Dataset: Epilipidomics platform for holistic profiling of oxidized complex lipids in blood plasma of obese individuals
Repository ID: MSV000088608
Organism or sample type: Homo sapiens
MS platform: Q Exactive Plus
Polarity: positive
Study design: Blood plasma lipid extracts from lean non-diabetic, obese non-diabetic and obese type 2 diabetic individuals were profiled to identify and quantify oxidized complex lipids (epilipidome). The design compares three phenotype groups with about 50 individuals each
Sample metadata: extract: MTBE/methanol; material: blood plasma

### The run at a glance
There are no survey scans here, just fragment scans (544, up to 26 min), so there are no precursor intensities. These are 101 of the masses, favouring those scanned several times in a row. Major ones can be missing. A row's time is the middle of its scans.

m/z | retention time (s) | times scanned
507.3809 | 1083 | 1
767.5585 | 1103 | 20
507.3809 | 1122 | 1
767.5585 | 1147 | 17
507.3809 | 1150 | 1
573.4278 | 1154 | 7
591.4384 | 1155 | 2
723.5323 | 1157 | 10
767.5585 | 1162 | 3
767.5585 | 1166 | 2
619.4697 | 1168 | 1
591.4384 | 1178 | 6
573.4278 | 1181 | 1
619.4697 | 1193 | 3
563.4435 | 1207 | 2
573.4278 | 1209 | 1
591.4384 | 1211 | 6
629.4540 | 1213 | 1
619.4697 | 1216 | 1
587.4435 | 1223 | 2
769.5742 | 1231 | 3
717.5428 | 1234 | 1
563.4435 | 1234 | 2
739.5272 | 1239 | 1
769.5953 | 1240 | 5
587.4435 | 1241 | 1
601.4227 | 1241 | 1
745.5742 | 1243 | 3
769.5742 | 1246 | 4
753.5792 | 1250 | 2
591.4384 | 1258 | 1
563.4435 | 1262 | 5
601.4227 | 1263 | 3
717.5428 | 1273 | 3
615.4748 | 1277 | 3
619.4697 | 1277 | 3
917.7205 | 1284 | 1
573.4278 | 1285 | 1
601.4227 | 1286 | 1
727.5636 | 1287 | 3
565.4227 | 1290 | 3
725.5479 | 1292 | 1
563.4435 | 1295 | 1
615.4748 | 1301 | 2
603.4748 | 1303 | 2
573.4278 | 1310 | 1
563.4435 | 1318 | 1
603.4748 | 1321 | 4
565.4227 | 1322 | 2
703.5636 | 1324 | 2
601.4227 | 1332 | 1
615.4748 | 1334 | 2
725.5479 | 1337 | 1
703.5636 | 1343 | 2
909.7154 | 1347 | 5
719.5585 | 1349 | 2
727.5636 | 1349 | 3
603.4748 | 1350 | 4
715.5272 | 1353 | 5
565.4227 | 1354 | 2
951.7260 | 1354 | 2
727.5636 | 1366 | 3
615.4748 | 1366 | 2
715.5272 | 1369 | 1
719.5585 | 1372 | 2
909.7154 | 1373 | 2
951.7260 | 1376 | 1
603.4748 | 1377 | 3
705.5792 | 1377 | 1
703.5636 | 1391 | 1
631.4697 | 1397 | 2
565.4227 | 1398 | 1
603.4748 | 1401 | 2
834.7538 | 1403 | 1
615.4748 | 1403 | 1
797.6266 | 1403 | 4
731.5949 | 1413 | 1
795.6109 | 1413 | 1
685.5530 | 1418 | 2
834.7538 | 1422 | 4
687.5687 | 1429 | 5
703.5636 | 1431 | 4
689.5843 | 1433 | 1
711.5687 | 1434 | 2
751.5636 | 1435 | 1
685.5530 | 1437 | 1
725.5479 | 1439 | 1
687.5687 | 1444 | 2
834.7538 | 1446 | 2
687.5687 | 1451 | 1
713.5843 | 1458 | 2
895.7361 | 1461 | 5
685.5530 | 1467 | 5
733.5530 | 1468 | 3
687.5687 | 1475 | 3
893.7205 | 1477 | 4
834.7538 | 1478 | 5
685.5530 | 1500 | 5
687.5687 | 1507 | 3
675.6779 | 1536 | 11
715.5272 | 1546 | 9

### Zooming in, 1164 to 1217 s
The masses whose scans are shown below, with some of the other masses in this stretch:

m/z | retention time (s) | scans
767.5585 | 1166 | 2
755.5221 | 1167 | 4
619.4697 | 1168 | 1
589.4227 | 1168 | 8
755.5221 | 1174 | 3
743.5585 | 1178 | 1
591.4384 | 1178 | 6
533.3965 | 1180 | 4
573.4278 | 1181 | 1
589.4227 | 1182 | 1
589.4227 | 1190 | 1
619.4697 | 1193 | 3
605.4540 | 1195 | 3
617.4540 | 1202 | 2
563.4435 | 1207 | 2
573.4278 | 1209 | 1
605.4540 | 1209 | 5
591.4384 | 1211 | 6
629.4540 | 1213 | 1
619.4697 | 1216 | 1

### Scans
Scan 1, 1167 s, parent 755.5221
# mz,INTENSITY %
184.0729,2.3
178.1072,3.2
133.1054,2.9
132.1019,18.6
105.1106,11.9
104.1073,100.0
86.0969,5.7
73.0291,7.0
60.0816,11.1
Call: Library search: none. No formula scored well. Fragments with one fitting formula: 104.1073 C5H14NO+, 86.0969 C5H12N+, 73.0291 C3H5O2+.

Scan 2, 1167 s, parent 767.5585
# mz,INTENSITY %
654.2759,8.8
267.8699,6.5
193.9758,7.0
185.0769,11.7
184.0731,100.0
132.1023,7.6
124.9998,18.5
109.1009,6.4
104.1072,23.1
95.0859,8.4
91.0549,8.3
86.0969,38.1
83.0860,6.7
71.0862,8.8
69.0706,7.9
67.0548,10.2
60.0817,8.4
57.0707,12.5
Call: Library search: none. No formula scored well. Fragments with one fitting formula: 132.1023 C6H14NO2+, 104.1072 C5H14NO+, 95.0859 C7H11+, 91.0549 C7H7+, 86.0969 C5H12N+, 83.0860 C6H11+, 71.0862 C5H11+, 69.0706 C5H9+, 67.0548 C5H7+.

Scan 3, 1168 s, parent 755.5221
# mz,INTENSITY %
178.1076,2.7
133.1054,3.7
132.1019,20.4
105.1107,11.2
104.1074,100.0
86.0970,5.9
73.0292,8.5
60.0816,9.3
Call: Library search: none. No formula scored well. Fragments with one fitting formula: 104.1074 C5H14NO+, 86.0970 C5H12N+, 73.0292 C3H5O2+.

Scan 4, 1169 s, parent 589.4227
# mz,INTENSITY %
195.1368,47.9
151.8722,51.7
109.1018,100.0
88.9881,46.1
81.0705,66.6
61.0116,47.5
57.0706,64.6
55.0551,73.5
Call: A weak lead: PA 29:0, C32H63O8P, [M+H-H2O]+. Estimated probability 0.63.
Peak assignments: m/z 109.1018 C8H13+; m/z 88.9881 C2HO4+; m/z 81.0705 C6H9+; m/z 57.0706 C4H9+; m/z 55.0551 C4H7+

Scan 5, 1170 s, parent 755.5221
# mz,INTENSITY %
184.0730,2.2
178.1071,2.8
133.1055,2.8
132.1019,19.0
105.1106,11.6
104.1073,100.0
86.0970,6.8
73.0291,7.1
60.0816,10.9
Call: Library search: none. No formula scored well. Fragments with one fitting formula: 104.1073 C5H14NO+, 86.0970 C5H12N+, 73.0291 C3H5O2+.

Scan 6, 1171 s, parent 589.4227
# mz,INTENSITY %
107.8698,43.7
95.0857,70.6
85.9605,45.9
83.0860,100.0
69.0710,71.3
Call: Ion C32H62O7P+, likely [M+H-H2O]+ of C32H63O8P; structure open. A better scan would help confirm this. Estimated probability 0.76.
Peak assignments: m/z 95.0857 C7H11+; m/z 83.0860 C6H11+; m/z 69.0710 C5H9+

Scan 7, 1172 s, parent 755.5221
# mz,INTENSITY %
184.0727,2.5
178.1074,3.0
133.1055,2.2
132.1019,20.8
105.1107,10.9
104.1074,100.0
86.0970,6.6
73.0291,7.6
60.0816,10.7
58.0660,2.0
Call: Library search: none. No formula scored well. Fragments with one fitting formula: 104.1074 C5H14NO+, 86.0970 C5H12N+, 73.0291 C3H5O2+.

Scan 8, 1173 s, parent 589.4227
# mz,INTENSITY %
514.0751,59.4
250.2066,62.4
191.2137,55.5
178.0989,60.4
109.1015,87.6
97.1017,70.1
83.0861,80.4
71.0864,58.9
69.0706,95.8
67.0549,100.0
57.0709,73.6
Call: Ion C32H62O7P+, likely [M+H-H2O]+ of C32H63O8P; structure open. A better scan would help confirm this. Estimated probability 0.74.
Peak assignments: m/z 178.0989 C11H14O2+•; m/z 109.1015 C8H13+; m/z 97.1017 C7H13+; m/z 83.0861 C6H11+; m/z 71.0864 C5H11+; m/z 69.0706 C5H9+; m/z 67.0549 C5H7+; m/z 57.0709 C4H9+

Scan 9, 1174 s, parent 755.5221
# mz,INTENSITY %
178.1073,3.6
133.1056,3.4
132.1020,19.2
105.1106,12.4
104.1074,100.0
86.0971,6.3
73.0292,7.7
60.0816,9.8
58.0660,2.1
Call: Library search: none. No formula scored well. Fragments with one fitting formula: 132.1020 C6H14NO2+, 104.1074 C5H14NO+, 86.0971 C5H12N+, 73.0292 C3H5O2+.

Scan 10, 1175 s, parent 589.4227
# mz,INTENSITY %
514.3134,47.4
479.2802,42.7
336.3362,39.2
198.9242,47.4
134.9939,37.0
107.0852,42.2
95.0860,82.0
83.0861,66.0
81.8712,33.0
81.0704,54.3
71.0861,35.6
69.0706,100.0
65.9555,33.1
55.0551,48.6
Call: Ion C32H62O7P+, likely [M+H-H2O]+ of C32H63O8P; structure open. A better scan would help confirm this. Estimated probability 0.77.
Peak assignments: m/z 107.0852 C8H11+; m/z 95.0860 C7H11+; m/z 83.0861 C6H11+; m/z 81.0704 C6H9+; m/z 71.0861 C5H11+; m/z 69.0706 C5H9+; m/z 55.0551 C4H7+

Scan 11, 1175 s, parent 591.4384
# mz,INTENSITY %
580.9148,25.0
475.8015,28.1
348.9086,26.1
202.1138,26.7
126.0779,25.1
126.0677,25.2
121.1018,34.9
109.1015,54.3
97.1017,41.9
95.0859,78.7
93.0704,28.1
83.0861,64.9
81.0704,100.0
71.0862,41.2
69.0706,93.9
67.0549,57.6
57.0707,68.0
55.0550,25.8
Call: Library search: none. No formula scored well. Fragments with one fitting formula: 121.1018 C9H13+, 109.1015 C8H13+, 97.1017 C7H13+, 95.0859 C7H11+, 93.0704 C7H9+, 83.0861 C6H11+, 81.0704 C6H9+, 71.0862 C5H11+, 69.0706 C5H9+, 67.0549 C5H7+.

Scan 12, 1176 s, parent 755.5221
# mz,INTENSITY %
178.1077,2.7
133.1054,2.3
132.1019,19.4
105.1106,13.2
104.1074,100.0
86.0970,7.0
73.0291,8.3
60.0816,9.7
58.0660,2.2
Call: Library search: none. No formula scored well. Fragments with one fitting formula: 104.1074 C5H14NO+, 86.0970 C5H12N+, 73.0291 C3H5O2+.

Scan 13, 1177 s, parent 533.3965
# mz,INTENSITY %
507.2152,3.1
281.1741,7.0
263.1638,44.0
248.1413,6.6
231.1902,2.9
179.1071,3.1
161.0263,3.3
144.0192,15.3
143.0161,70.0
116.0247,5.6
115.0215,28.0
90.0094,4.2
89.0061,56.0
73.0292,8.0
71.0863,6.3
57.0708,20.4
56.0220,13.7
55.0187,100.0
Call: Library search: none. No formula scored well. Fragments with one fitting formula: 73.0292 C3H5O2+, 71.0863 C5H11+.

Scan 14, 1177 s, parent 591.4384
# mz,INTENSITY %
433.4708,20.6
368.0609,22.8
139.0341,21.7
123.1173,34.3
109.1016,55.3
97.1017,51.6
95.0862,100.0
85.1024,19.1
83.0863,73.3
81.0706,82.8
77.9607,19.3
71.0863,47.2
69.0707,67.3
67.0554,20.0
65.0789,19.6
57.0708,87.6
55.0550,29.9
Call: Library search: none. No formula scored well. Fragments with one fitting formula: 123.1173 C9H15+, 109.1016 C8H13+, 97.1017 C7H13+, 95.0862 C7H11+, 83.0863 C6H11+, 81.0706 C6H9+.

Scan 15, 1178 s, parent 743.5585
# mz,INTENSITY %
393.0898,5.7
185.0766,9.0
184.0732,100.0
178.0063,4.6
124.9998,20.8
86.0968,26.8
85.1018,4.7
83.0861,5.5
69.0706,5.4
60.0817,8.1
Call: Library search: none. No formula scored well. Fragments with one fitting formula: 86.0968 C5H12N+, 83.0861 C6H11+, 69.0706 C5H9+.

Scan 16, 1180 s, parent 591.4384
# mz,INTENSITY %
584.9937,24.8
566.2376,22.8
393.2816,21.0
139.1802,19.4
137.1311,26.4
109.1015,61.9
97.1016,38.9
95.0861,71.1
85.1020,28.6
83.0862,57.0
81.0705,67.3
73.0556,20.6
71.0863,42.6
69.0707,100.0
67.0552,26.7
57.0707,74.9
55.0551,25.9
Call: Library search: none. No formula scored well. Fragments with one fitting formula: 109.1015 C8H13+, 97.1016 C7H13+, 95.0861 C7H11+, 83.0862 C6H11+, 81.0705 C6H9+, 71.0863 C5H11+.

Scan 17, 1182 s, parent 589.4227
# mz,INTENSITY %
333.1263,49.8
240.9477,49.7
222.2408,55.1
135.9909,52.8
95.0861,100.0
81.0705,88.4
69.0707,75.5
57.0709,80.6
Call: Ion C32H62O7P+, likely [M+H-H2O]+ of C32H63O8P; structure open. A better scan would help confirm this. Estimated probability 0.77.
Peak assignments: m/z 95.0861 C7H11+; m/z 81.0705 C6H9+; m/z 69.0707 C5H9+; m/z 57.0709 C4H9+

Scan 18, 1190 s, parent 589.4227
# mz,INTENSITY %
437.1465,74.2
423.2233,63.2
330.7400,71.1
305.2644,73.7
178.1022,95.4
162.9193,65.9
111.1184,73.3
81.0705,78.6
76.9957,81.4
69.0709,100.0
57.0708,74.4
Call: Ion formula probably C32H62O7P+. A better scan would help confirm this. Much of the strong signal is not assigned to this ion.

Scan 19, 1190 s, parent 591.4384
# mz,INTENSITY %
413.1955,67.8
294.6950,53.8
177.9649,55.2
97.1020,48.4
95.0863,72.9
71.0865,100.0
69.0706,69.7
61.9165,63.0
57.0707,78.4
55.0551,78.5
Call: Ion formula probably C37H60NaO4+. Another ion of the same compound would help confirm this. Estimated probability 0.56.
Peak assignments: m/z 97.1020 C7H13+; m/z 95.0863 C7H11+; m/z 71.0865 C5H11+; m/z 69.0706 C5H9+; m/z 57.0707 C4H9+; m/z 55.0551 C4H7+

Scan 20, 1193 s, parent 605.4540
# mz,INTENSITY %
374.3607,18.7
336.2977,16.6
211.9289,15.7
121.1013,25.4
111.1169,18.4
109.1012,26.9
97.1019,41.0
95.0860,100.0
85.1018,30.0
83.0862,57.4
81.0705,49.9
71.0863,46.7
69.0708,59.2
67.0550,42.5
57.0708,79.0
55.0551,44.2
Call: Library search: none. No formula scored well. Fragments with one fitting formula: 121.1013 C9H13+, 111.1169 C8H15+, 109.1012 C8H13+, 97.1019 C7H13+, 95.0860 C7H11+, 85.1018 C6H13+, 83.0862 C6H11+, 81.0705 C6H9+, 67.0550 C5H7+.

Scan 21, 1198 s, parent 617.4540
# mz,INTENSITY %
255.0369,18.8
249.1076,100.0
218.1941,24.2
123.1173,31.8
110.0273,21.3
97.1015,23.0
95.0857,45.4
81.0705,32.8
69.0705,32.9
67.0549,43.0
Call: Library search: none. No formula scored well. Fragments with one fitting formula: 123.1173 C9H15+, 97.1015 C7H13+, 95.0857 C7H11+, 81.0705 C6H9+, 69.0705 C5H9+, 67.0549 C5H7+.

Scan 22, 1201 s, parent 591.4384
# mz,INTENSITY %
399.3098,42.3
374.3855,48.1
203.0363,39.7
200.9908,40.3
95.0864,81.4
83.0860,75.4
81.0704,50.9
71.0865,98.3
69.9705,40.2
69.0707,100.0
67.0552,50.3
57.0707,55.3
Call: Ion formula probably C37H60NaO4+. Another ion of the same compound would help confirm this. Estimated probability 0.55.
Peak assignments: m/z 95.0864 C7H11+; m/z 83.0860 C6H11+; m/z 81.0704 C6H9+; m/z 71.0865 C5H11+; m/z 69.0707 C5H9+; m/z 67.0552 C5H7+; m/z 57.0707 C4H9+

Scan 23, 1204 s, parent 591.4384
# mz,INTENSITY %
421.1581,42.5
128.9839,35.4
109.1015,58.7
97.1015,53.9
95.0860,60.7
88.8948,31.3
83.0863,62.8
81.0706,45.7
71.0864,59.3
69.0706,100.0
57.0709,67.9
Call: Ion formula probably C37H60NaO4+. Another ion of the same compound would help confirm this. Estimated probability 0.53.
Peak assignments: m/z 109.1015 C8H13+; m/z 97.1015 C7H13+; m/z 95.0860 C7H11+; m/z 83.0863 C6H11+; m/z 81.0706 C6H9+; m/z 71.0864 C5H11+; m/z 69.0706 C5H9+; m/z 57.0709 C4H9+

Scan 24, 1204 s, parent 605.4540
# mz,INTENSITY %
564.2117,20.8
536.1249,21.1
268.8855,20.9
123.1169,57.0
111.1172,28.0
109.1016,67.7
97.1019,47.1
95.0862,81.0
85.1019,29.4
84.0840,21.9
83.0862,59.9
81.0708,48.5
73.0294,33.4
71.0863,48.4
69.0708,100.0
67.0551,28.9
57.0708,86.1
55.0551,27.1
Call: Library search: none. No formula scored well. Fragments with one fitting formula: 123.1169 C9H15+, 111.1172 C8H15+, 109.1016 C8H13+, 97.1019 C7H13+, 95.0862 C7H11+, 85.1019 C6H13+, 83.0862 C6H11+, 71.0863 C5H11+.

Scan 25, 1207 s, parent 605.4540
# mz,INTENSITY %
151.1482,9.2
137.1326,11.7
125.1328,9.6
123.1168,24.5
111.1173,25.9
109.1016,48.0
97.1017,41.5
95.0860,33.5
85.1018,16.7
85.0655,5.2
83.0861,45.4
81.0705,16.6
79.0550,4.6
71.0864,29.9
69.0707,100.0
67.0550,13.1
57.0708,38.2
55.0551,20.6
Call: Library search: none. No formula scored well. Fragments with one fitting formula: 137.1326 C10H17+, 125.1328 C9H17+, 111.1173 C8H15+, 109.1016 C8H13+, 97.1017 C7H13+, 95.0860 C7H11+, 85.1018 C6H13+, 85.0655 C5H9O+, 83.0861 C6H11+, 81.0705 C6H9+.

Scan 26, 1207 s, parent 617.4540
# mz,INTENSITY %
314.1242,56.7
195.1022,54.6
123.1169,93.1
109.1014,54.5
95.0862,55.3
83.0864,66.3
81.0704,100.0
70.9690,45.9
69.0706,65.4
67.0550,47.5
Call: A weak lead: PA 31:0, C34H67O8P, [M+H-H2O]+. Estimated probability 0.63.
Peak assignments: m/z 195.1022 C11H15O3+; m/z 123.1169 C9H15+; m/z 109.1014 C8H13+; m/z 95.0862 C7H11+; m/z 83.0864 C6H11+; m/z 81.0704 C6H9+; m/z 69.0706 C5H9+; m/z 67.0550 C5H7+

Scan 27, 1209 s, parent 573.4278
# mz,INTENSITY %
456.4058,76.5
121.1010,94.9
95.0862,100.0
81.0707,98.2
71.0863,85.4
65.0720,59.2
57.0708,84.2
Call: Ion C37H58NaO3+, likely [M+Na]+ of C37H58O3; structure open. A better scan would help confirm this. Estimated probability 0.77.
Peak assignments: m/z 121.1010 C9H13+; m/z 95.0862 C7H11+; m/z 81.0707 C6H9+; m/z 71.0863 C5H11+; m/z 57.0708 C4H9+

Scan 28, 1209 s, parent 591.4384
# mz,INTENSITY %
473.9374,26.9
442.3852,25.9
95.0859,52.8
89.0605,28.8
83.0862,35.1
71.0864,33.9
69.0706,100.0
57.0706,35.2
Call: Ion formula probably C37H60NaO4+. Another ion of the same compound would help confirm this. Estimated probability 0.53.
Peak assignments: m/z 95.0859 C7H11+; m/z 83.0862 C6H11+; m/z 71.0864 C5H11+; m/z 69.0706 C5H9+; m/z 57.0706 C4H9+

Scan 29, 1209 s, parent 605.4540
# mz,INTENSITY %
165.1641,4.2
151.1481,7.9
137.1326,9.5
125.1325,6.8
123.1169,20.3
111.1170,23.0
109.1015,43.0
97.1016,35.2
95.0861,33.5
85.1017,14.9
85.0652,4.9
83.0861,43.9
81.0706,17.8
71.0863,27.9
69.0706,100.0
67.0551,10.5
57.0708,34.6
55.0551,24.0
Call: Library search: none. Formula candidates: C33H66O7P+ 0.50. If right, neutral C33H65O7P, [M+H]+. Assuming C33H66O7P+: fragment formulas: 165.1641 C12H21+, 151.1481 C11H19+, 137.1326 C10H17+, 125.1325 C9H17+, 123.1169 C9H15+, 111.1170 C8H15+, 109.1015 C8H13+, 97.1016 C7H13+, 95.0861 C7H11+, 85.1017 C6H13+, 85.0652 C5H9O+, 83.0861 C6H11+, 81.0706 C6H9+, 71.0863 C5H11+, 69.0706 C5H9+, 67.0551 C5H7+, 57.0708 C4H9+, 55.0551 C4H7+.

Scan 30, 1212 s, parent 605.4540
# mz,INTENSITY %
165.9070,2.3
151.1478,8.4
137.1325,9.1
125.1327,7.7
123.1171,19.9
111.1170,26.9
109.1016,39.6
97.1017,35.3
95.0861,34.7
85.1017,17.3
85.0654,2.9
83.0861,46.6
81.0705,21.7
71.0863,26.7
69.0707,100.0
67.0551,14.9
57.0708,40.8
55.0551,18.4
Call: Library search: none. No formula scored well. Fragments with one fitting formula: 125.1327 C9H17+, 123.1171 C9H15+, 111.1170 C8H15+, 109.1016 C8H13+, 97.1017 C7H13+, 95.0861 C7H11+, 85.1017 C6H13+, 83.0861 C6H11+, 81.0705 C6H9+.

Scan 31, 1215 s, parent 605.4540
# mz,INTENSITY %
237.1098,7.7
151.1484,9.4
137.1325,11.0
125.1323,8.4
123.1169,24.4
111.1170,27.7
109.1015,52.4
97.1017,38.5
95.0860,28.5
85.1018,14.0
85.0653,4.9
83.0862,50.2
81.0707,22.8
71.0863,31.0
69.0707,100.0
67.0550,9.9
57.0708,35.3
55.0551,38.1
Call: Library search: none. No formula scored well. Fragments with one fitting formula: 151.1484 C11H19+, 123.1169 C9H15+, 111.1170 C8H15+, 109.1015 C8H13+, 97.1017 C7H13+, 95.0860 C7H11+, 85.1018 C6H13+, 83.0862 C6H11+, 81.0707 C6H9+, 71.0863 C5H11+.

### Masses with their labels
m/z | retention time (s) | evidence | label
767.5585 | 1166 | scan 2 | unassigned
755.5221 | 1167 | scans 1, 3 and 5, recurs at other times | unassigned (perhaps background, or a peak's tail)
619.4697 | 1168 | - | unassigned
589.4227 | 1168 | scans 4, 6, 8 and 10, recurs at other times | tentatively PA 29:0, C32H63O8P [M+H-H2O]+ (perhaps background, or a peak's tail)
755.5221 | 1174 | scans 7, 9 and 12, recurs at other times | unassigned (perhaps background, or a peak's tail)
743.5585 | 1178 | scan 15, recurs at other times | unassigned (perhaps background, or a peak's tail)
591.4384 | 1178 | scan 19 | tentatively C37H60NaO4+
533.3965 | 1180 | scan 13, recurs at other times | unassigned (perhaps background, or a peak's tail)
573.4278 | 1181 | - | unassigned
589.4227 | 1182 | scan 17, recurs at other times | probably C32H63O8P [M+H-H2O]+ (perhaps background, or a peak's tail)
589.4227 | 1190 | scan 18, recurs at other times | tentatively C32H62O7P+ (the spectrum may be mixed) (perhaps background, or a peak's tail)
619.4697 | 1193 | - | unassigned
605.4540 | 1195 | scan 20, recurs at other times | unassigned (perhaps background, or a peak's tail)
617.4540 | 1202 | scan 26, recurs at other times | tentatively PA 31:0, C34H67O8P [M+H-H2O]+ (perhaps background, or a peak's tail)
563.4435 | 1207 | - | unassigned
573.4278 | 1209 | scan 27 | probably C37H58O3 [M+Na]+
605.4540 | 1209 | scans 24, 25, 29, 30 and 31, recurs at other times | unassigned (perhaps background, or a peak's tail)
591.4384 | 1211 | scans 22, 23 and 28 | tentatively C37H60NaO4+
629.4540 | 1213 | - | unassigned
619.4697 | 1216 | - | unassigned